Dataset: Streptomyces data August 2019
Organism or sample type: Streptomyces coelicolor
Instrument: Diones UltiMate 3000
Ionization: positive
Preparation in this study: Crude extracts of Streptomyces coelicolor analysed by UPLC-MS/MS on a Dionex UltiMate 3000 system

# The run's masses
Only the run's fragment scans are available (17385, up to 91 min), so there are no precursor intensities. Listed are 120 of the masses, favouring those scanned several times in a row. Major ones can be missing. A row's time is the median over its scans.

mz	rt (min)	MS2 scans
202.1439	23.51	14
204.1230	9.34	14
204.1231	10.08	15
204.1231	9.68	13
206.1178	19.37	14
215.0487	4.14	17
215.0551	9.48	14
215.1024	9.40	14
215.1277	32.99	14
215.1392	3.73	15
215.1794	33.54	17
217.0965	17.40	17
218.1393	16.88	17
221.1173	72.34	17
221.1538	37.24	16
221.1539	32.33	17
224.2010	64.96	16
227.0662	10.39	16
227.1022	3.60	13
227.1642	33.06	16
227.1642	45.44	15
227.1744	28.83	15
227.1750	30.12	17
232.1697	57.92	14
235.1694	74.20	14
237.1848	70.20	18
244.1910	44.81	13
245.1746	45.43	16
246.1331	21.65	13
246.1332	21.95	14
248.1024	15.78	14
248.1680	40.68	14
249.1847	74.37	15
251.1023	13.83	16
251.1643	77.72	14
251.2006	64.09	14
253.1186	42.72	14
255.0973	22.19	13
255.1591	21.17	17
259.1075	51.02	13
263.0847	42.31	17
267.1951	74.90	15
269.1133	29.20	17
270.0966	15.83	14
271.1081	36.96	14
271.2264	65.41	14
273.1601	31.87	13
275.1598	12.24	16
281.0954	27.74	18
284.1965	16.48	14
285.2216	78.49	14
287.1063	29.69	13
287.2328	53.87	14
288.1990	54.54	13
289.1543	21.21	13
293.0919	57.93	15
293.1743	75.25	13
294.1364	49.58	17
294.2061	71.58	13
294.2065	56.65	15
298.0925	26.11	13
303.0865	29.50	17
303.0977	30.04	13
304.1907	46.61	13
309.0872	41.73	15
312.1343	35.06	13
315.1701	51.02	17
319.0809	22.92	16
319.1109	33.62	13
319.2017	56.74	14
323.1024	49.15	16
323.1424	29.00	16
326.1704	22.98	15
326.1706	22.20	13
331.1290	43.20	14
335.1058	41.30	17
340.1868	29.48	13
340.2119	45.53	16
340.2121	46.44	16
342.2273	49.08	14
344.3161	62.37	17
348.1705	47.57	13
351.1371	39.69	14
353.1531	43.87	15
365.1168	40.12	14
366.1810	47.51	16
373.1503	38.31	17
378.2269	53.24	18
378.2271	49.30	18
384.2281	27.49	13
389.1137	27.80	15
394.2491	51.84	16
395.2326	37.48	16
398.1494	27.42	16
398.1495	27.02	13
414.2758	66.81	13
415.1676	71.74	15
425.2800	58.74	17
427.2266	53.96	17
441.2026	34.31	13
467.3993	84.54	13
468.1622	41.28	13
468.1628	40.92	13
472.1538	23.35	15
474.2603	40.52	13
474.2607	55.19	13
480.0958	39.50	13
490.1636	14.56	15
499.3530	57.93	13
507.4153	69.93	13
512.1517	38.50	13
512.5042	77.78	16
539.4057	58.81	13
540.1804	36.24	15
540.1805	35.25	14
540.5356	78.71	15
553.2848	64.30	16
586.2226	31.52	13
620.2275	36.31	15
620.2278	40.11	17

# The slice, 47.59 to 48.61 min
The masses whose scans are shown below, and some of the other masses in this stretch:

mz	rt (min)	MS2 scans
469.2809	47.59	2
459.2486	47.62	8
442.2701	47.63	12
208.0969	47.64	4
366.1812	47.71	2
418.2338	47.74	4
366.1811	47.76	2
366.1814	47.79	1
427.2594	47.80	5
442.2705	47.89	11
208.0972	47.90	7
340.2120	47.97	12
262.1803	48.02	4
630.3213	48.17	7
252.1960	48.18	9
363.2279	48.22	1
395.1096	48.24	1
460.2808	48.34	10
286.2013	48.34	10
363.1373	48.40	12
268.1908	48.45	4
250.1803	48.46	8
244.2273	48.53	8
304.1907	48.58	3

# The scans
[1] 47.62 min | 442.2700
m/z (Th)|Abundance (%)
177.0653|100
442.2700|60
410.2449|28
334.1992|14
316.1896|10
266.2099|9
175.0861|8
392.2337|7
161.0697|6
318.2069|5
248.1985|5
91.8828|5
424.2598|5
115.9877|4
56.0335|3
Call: Likely formula C25H35N3O4 ([M+H]+, ion C25H36N3O4+).
Assigned peaks:
161.0697 C9H9N2O+
175.0861 C10H11N2O+
177.0653 C9H9N2O2+
266.2099 C16H28NO2+
316.1896 C19H26NO3+
318.2069 C19H28NO3+
334.1992 C19H28NO4+
392.2337 C24H30N3O2+
410.2449 C24H32N3O3+
424.2598 C25H34N3O3+
442.2700 precursor

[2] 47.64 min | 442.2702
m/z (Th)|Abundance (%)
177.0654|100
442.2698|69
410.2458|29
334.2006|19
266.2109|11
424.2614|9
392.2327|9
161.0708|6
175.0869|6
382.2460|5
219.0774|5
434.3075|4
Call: Likely formula C25H35N3O4 ([M+H]+, ion C25H36N3O4+).
Assigned peaks:
161.0708 C9H9N2O+
175.0869 C10H11N2O+
177.0654 C9H9N2O2+
219.0774 C11H11N2O3+
266.2109 C16H28NO2+
334.2006 C19H28NO4+
382.2460 C23H32N3O2+
392.2327 C24H30N3O2+
410.2458 C24H32N3O3+
424.2614 C25H34N3O3+
442.2698 precursor

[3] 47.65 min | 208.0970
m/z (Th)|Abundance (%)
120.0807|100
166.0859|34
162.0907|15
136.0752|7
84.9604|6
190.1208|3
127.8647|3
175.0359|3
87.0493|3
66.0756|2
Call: Tentatively N-acetylphenylalanine, CC(=O)NC(Cc1ccccc1)C(=O)O (C11H13NO3, [M+H]+). Class: Carboxylic acids and derivatives.
Assigned peaks:
120.0807 C8H10N+
136.0752 C8H10NO+
162.0907 C10H12NO+
166.0859 C9H12NO2+
Ranked candidates for C11H13NO3 [M+H]+:
N-acetylphenylalanine, CC(=O)NC(Cc1ccccc1)C(=O)O 0.61
something else 0.39

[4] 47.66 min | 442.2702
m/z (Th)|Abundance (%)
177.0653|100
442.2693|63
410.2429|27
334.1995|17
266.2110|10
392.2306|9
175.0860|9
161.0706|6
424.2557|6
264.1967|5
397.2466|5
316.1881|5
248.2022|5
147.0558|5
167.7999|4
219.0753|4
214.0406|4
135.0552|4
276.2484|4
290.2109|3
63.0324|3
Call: Likely formula C25H35N3O4 ([M+H]+, ion C25H36N3O4+).
Assigned peaks:
147.0558 C8H7N2O+
161.0706 C9H9N2O+
175.0860 C10H11N2O+
177.0653 C9H9N2O2+
219.0753 C11H11N2O3+
248.2022 C16H26NO+
264.1967 C16H26NO2+
266.2110 C16H28NO2+
316.1881 C19H26NO3+
334.1995 C19H28NO4+
392.2306 C24H30N3O2+
397.2466 C24H33N2O3+
410.2429 C24H32N3O3+
424.2557 C25H34N3O3+
442.2693 precursor

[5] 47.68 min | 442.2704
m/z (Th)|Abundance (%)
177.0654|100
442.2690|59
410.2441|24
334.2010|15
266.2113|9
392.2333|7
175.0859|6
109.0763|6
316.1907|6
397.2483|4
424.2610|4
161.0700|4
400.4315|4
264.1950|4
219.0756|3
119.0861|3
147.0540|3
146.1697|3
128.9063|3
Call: Likely formula C25H35N3O4 ([M+H]+, ion C25H36N3O4+).
Assigned peaks:
109.0763 C6H9N2+
175.0859 C10H11N2O+
177.0654 C9H9N2O2+
266.2113 C16H28NO2+
316.1907 C19H26NO3+
334.2010 C19H28NO4+
392.2333 C24H30N3O2+
397.2483 C24H33N2O3+
410.2441 C24H32N3O3+
442.2690 precursor

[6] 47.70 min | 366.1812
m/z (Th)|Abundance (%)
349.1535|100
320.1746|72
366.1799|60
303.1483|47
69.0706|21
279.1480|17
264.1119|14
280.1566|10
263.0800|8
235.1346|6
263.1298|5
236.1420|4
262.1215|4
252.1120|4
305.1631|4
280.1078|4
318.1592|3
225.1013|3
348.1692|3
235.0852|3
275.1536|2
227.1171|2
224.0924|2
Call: Likely formula C21H23N3O3 ([M+H]+, ion C21H24N3O3+).
Assigned peaks:
69.0706 C5H9+
236.1420 C17H18N+
252.1120 C15H14N3O+
262.1215 C18H16NO+
263.0800 C16H11N2O2+
264.1119 C16H14N3O+
279.1480 C18H19N2O+
303.1483 C20H19N2O+
320.1746 C20H22N3O+
349.1535 C21H21N2O3+
366.1799 precursor

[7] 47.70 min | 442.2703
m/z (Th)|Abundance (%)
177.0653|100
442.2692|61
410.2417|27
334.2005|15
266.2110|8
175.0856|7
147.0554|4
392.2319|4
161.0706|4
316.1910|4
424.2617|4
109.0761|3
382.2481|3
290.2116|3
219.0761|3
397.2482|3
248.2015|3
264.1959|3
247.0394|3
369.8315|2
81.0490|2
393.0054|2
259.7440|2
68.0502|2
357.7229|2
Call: Likely formula C25H35N3O4 ([M+H]+, ion C25H36N3O4+).
Assigned peaks:
147.0554 C8H7N2O+
175.0856 C10H11N2O+
177.0653 C9H9N2O2+
266.2110 C16H28NO2+
334.2005 C19H28NO4+
392.2319 C24H30N3O2+
410.2417 C24H32N3O3+
442.2692 precursor

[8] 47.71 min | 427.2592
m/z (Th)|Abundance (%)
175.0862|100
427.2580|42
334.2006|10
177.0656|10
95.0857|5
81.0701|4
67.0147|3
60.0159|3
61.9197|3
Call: Tentative formulas, best first: C25H35N2O4+, score 0.25. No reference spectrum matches.

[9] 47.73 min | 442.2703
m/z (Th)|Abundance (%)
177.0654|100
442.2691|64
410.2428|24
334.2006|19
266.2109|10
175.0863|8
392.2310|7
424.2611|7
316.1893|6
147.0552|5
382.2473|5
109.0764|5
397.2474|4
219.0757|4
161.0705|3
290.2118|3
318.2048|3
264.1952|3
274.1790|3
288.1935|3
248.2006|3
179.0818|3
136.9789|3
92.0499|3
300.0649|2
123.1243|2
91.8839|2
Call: Likely formula C25H35N3O4 ([M+H]+, ion C25H36N3O4+).
Assigned peaks:
109.0764 C6H9N2+
147.0552 C8H7N2O+
175.0863 C10H11N2O+
177.0654 C9H9N2O2+
266.2109 C16H28NO2+
316.1893 C19H26NO3+
334.2006 C19H28NO4+
382.2473 C23H32N3O2+
392.2310 C24H30N3O2+
397.2474 C24H33N2O3+
410.2428 C24H32N3O3+
424.2611 C25H34N3O3+
442.2691 precursor

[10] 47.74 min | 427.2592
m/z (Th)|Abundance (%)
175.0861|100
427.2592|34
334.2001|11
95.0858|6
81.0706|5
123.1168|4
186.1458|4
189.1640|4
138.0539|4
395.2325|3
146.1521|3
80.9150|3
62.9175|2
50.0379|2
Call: Low-mass fragments fit 95.0858 C7H11+. Tentative formulas, best first: C25H35N2O4+, score 0.37. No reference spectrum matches.

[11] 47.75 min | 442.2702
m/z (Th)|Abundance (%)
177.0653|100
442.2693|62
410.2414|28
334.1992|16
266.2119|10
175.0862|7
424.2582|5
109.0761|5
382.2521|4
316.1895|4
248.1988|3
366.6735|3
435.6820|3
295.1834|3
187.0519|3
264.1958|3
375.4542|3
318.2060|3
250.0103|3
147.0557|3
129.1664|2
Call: Likely formula C25H35N3O4 ([M+H]+, ion C25H36N3O4+).
Assigned peaks:
109.0761 C6H9N2+
175.0862 C10H11N2O+
177.0653 C9H9N2O2+
266.2119 C16H28NO2+
334.1992 C19H28NO4+
410.2414 C24H32N3O3+
424.2582 C25H34N3O3+
442.2693 precursor

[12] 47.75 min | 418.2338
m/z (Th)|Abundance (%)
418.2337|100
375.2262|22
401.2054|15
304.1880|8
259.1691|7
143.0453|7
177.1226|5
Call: Neutral losses: NH3 to 401.2054, HNCO to 375.2262. Tentative formulas, best first: C22H32N3O5+, score 0.78. If right, neutral C22H31N3O5, [M+H]+. Under C22H32N3O5+: assigned ions: 401.2054 C22H29N2O5+, 375.2262 C21H31N2O4+, 259.1691 C17H23O2+, 177.1226 C7H17N2O3+, 143.0453 C5H7N2O3+. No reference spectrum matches.

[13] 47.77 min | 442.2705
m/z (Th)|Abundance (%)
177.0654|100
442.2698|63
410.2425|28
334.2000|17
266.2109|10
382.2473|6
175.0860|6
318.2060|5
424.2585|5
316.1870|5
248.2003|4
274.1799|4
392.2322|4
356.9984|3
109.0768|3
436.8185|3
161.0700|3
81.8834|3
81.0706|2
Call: Likely formula C25H35N3O4 ([M+H]+, ion C25H36N3O4+).
Assigned peaks:
175.0860 C10H11N2O+
177.0654 C9H9N2O2+
248.2003 C16H26NO+
266.2109 C16H28NO2+
318.2060 C19H28NO3+
334.2000 C19H28NO4+
382.2473 C23H32N3O2+
410.2425 C24H32N3O3+
424.2585 C25H34N3O3+
442.2698 precursor

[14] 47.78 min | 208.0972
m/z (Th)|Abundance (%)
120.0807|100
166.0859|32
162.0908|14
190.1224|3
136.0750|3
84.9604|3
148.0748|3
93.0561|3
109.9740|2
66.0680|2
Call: Tentatively N-acetylphenylalanine, CC(=O)NC(Cc1ccccc1)C(=O)O (C11H13NO3, [M+H]+). Class: Carboxylic acids and derivatives.
Assigned peaks:
120.0807 C8H10N+
162.0908 C10H12NO+
166.0859 C9H12NO2+
Ranked candidates for C11H13NO3 [M+H]+:
N-acetylphenylalanine, CC(=O)NC(Cc1ccccc1)C(=O)O 0.61
something else 0.39

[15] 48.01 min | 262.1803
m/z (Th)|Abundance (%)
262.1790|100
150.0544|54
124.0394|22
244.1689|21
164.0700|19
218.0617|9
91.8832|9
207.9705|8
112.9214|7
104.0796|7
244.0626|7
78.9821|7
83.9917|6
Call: Ion formula C16H24NO2+; adduct and structure open. This scan alone may not settle the call.
Assigned peaks:
124.0394 C6H6NO2+
150.0544 C8H8NO2+
164.0700 C9H10NO2+
244.1689 C16H22NO+
262.1790 precursor

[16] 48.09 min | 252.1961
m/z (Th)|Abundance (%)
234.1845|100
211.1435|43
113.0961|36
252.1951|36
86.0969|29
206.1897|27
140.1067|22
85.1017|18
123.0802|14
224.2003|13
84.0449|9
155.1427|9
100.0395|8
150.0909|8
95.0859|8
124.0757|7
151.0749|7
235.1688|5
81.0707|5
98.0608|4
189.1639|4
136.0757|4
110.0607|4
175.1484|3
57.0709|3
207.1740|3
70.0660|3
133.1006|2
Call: Ion formula C15H26NO2+; adduct and structure open.
Assigned peaks:
81.0707 C6H9+
84.0449 C4H6NO+
85.1017 C6H13+
86.0969 C5H12N+
95.0859 C7H11+
98.0608 C5H8NO+
100.0395 C4H6NO2+
113.0961 C7H13O+
123.0802 C8H11O+
124.0757 C7H10NO+
140.1067 C8H14NO+
150.0909 C9H12NO+
151.0749 C9H11O2+
155.1427 C10H19O+
206.1897 C14H24N+
224.2003 C14H26NO+
234.1845 C15H24NO+
235.1688 C15H23O2+
252.1951 precursor

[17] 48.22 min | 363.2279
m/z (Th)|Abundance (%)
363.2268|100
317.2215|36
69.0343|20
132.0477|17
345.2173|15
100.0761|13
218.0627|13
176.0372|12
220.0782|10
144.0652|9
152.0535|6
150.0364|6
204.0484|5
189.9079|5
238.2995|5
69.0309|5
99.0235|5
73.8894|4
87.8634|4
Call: Tentative composition C20H31N2O4+.
Assigned peaks:
69.0343 C4H5O+
100.0761 C5H10NO+
144.0652 C6H10NO3+
317.2215 C19H29N2O2+
345.2173 C20H29N2O3+
363.2268 precursor

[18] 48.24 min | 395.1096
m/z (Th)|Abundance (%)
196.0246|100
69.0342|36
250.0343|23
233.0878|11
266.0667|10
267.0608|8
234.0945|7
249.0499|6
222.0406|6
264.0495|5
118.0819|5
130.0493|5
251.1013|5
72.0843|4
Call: Likely formula C18H22N2O4S2 ([M+H]+, ion C18H23N2O4S2+).
Assigned peaks:
69.0342 C4H5O+
130.0493 C5H8NO3+
196.0246 C9H10NS2+
222.0406 C11H12NS2+
234.0945 C13H16NOS+
249.0499 C12H13N2S2+
250.0343 C12H12NOS2+
251.1013 C12H15N2O4+
266.0667 C13H16NOS2+
267.0608 C12H15N2OS2+

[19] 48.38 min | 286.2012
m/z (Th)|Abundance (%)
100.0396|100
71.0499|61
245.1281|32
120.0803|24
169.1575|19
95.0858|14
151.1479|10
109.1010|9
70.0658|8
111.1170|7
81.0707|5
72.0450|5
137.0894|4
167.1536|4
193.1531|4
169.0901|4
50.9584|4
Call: Ion formula C15H28NO4+; adduct and structure open.
Assigned peaks:
70.0658 C4H8N+
71.0499 C4H7O+
72.0450 C3H6NO+
81.0707 C6H9+
95.0858 C7H11+
100.0396 C4H6NO2+
109.1010 C8H13+
111.1170 C8H15+
120.0803 C8H10N+
151.1479 C11H19+
169.1575 C11H21O+

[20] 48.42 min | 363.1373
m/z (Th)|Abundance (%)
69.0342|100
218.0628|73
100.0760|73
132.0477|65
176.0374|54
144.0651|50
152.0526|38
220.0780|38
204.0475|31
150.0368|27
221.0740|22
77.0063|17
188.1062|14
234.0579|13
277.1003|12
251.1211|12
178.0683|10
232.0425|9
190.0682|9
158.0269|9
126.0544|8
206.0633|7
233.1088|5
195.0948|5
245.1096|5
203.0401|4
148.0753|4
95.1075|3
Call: Likely formula C18H22N2O4S ([M+H]+, ion C18H23N2O4S+).
Assigned peaks:
69.0342 C4H5O+
77.0063 C2H5OS+
100.0760 C5H10NO+
126.0544 C6H8NO2+
132.0477 C5H10NOS+
144.0651 C6H10NO3+
150.0368 C8H8NS+
152.0526 C8H10NS+
158.0269 C6H8NO2S+
176.0374 C6H10NO3S+
178.0683 C10H12NS+
188.1062 C12H14NO+
190.0682 C11H12NS+
195.0948 C10H15N2S+
204.0475 C11H10NOS+
206.0633 C11H12NOS+
218.0628 C12H12NOS+
220.0780 C12H14NOS+
221.0740 C11H13N2OS+
232.0425 C12H10NO2S+
234.0579 C12H12NO2S+
245.1096 C14H17N2S+
251.1211 C13H19N2OS+
277.1003 C14H17N2O2S+

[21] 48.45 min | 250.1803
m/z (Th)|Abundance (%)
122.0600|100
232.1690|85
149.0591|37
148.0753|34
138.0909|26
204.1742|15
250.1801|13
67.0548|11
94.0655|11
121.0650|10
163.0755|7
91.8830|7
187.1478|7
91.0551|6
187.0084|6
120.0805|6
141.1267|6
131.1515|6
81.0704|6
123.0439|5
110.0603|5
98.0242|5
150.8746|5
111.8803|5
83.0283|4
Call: Ion formula C15H24NO2+; adduct and structure open.
Assigned peaks:
67.0548 C5H7+
81.0704 C6H9+
91.0551 C7H7+
94.0655 C6H8N+
98.0242 C4H4NO2+
110.0603 C6H8NO+
120.0805 C8H10N+
121.0650 C8H9O+
122.0600 C7H8NO+
123.0439 C7H7O2+
138.0909 C8H12NO+
141.1267 C9H17O+
148.0753 C9H10NO+
149.0591 C9H9O2+
163.0755 C10H11O2+
187.1478 C14H19+
204.1742 C14H22N+
232.1690 C15H22NO+
250.1801 precursor

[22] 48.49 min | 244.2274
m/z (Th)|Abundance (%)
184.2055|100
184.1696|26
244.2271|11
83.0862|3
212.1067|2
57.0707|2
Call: Likely formula C14H29NO2 ([M+H]+, ion C14H30NO2+).
Assigned peaks:
184.1696 C11H22NO+
184.2055 C12H26N+
244.2271 precursor
Ranked candidates for C14H29NO2 [M+H]+:
3-aminotetradecanoic acid, CCCCCCCCCCCC(N)CC(=O)O 0.08
Clavaminol f, CCCCCCCCCC(OC(C)=O)C(C)N 0.03
something else 0.89

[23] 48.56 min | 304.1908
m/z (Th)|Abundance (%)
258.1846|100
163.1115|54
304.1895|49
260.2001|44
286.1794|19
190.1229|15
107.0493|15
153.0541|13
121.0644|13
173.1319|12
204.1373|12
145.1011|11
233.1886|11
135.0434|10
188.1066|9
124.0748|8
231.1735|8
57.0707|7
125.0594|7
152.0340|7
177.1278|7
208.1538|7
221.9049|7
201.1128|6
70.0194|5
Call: Ion formula C18H26NO3+; adduct and structure open.
Assigned peaks:
57.0707 C4H9+
107.0493 C7H7O+
121.0644 C8H9O+
124.0748 C7H10NO+
125.0594 C7H9O2+
135.0434 C8H7O2+
145.1011 C11H13+
152.0340 C7H6NO3+
153.0541 C8H9O3+
163.1115 C11H15O+
173.1319 C13H17+
177.1278 C12H17O+
188.1066 C12H14NO+
190.1229 C12H16NO+
204.1373 C13H18NO+
231.1735 C16H23O+
233.1886 C16H25O+
258.1846 C17H24NO+
260.2001 C17H26NO+
286.1794 C18H24NO2+
304.1895 precursor

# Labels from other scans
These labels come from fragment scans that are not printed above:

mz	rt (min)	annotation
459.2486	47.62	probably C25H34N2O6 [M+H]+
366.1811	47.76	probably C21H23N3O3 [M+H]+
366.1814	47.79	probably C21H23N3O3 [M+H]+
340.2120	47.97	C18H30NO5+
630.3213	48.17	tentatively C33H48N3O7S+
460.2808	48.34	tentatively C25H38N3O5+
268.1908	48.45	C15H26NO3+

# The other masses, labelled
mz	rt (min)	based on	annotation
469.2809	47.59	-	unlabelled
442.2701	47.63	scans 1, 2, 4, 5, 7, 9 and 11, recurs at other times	probably C25H35N3O4 [M+H]+ (perhaps background, or a peak's tail)
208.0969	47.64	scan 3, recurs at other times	tentatively N-acetylphenylalanine, C11H13NO3 [M+H]+ (perhaps background, or a peak's tail)
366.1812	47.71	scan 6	probably C21H23N3O3 [M+H]+
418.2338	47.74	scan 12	unlabelled
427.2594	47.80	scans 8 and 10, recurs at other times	unlabelled (perhaps background, or a peak's tail)
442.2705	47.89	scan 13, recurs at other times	probably C25H35N3O4 [M+H]+ (perhaps background, or a peak's tail)
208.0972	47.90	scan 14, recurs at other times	tentatively N-acetylphenylalanine, C11H13NO3 [M+H]+ (perhaps background, or a peak's tail)
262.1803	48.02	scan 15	probably C16H24NO2+
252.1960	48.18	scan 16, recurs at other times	C15H26NO2+ (perhaps background, or a peak's tail)
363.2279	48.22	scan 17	tentatively C20H31N2O4+
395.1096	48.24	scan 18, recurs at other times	probably C18H22N2O4S2 [M+H]+ (perhaps background, or a peak's tail)
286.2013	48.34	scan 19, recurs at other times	C15H28NO4+ (perhaps background, or a peak's tail)
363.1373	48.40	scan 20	probably C18H22N2O4S [M+H]+
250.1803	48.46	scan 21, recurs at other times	C15H24NO2+ (perhaps background, or a peak's tail)
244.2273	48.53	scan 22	probably C14H29NO2 [M+H]+
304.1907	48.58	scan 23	C18H26NO3+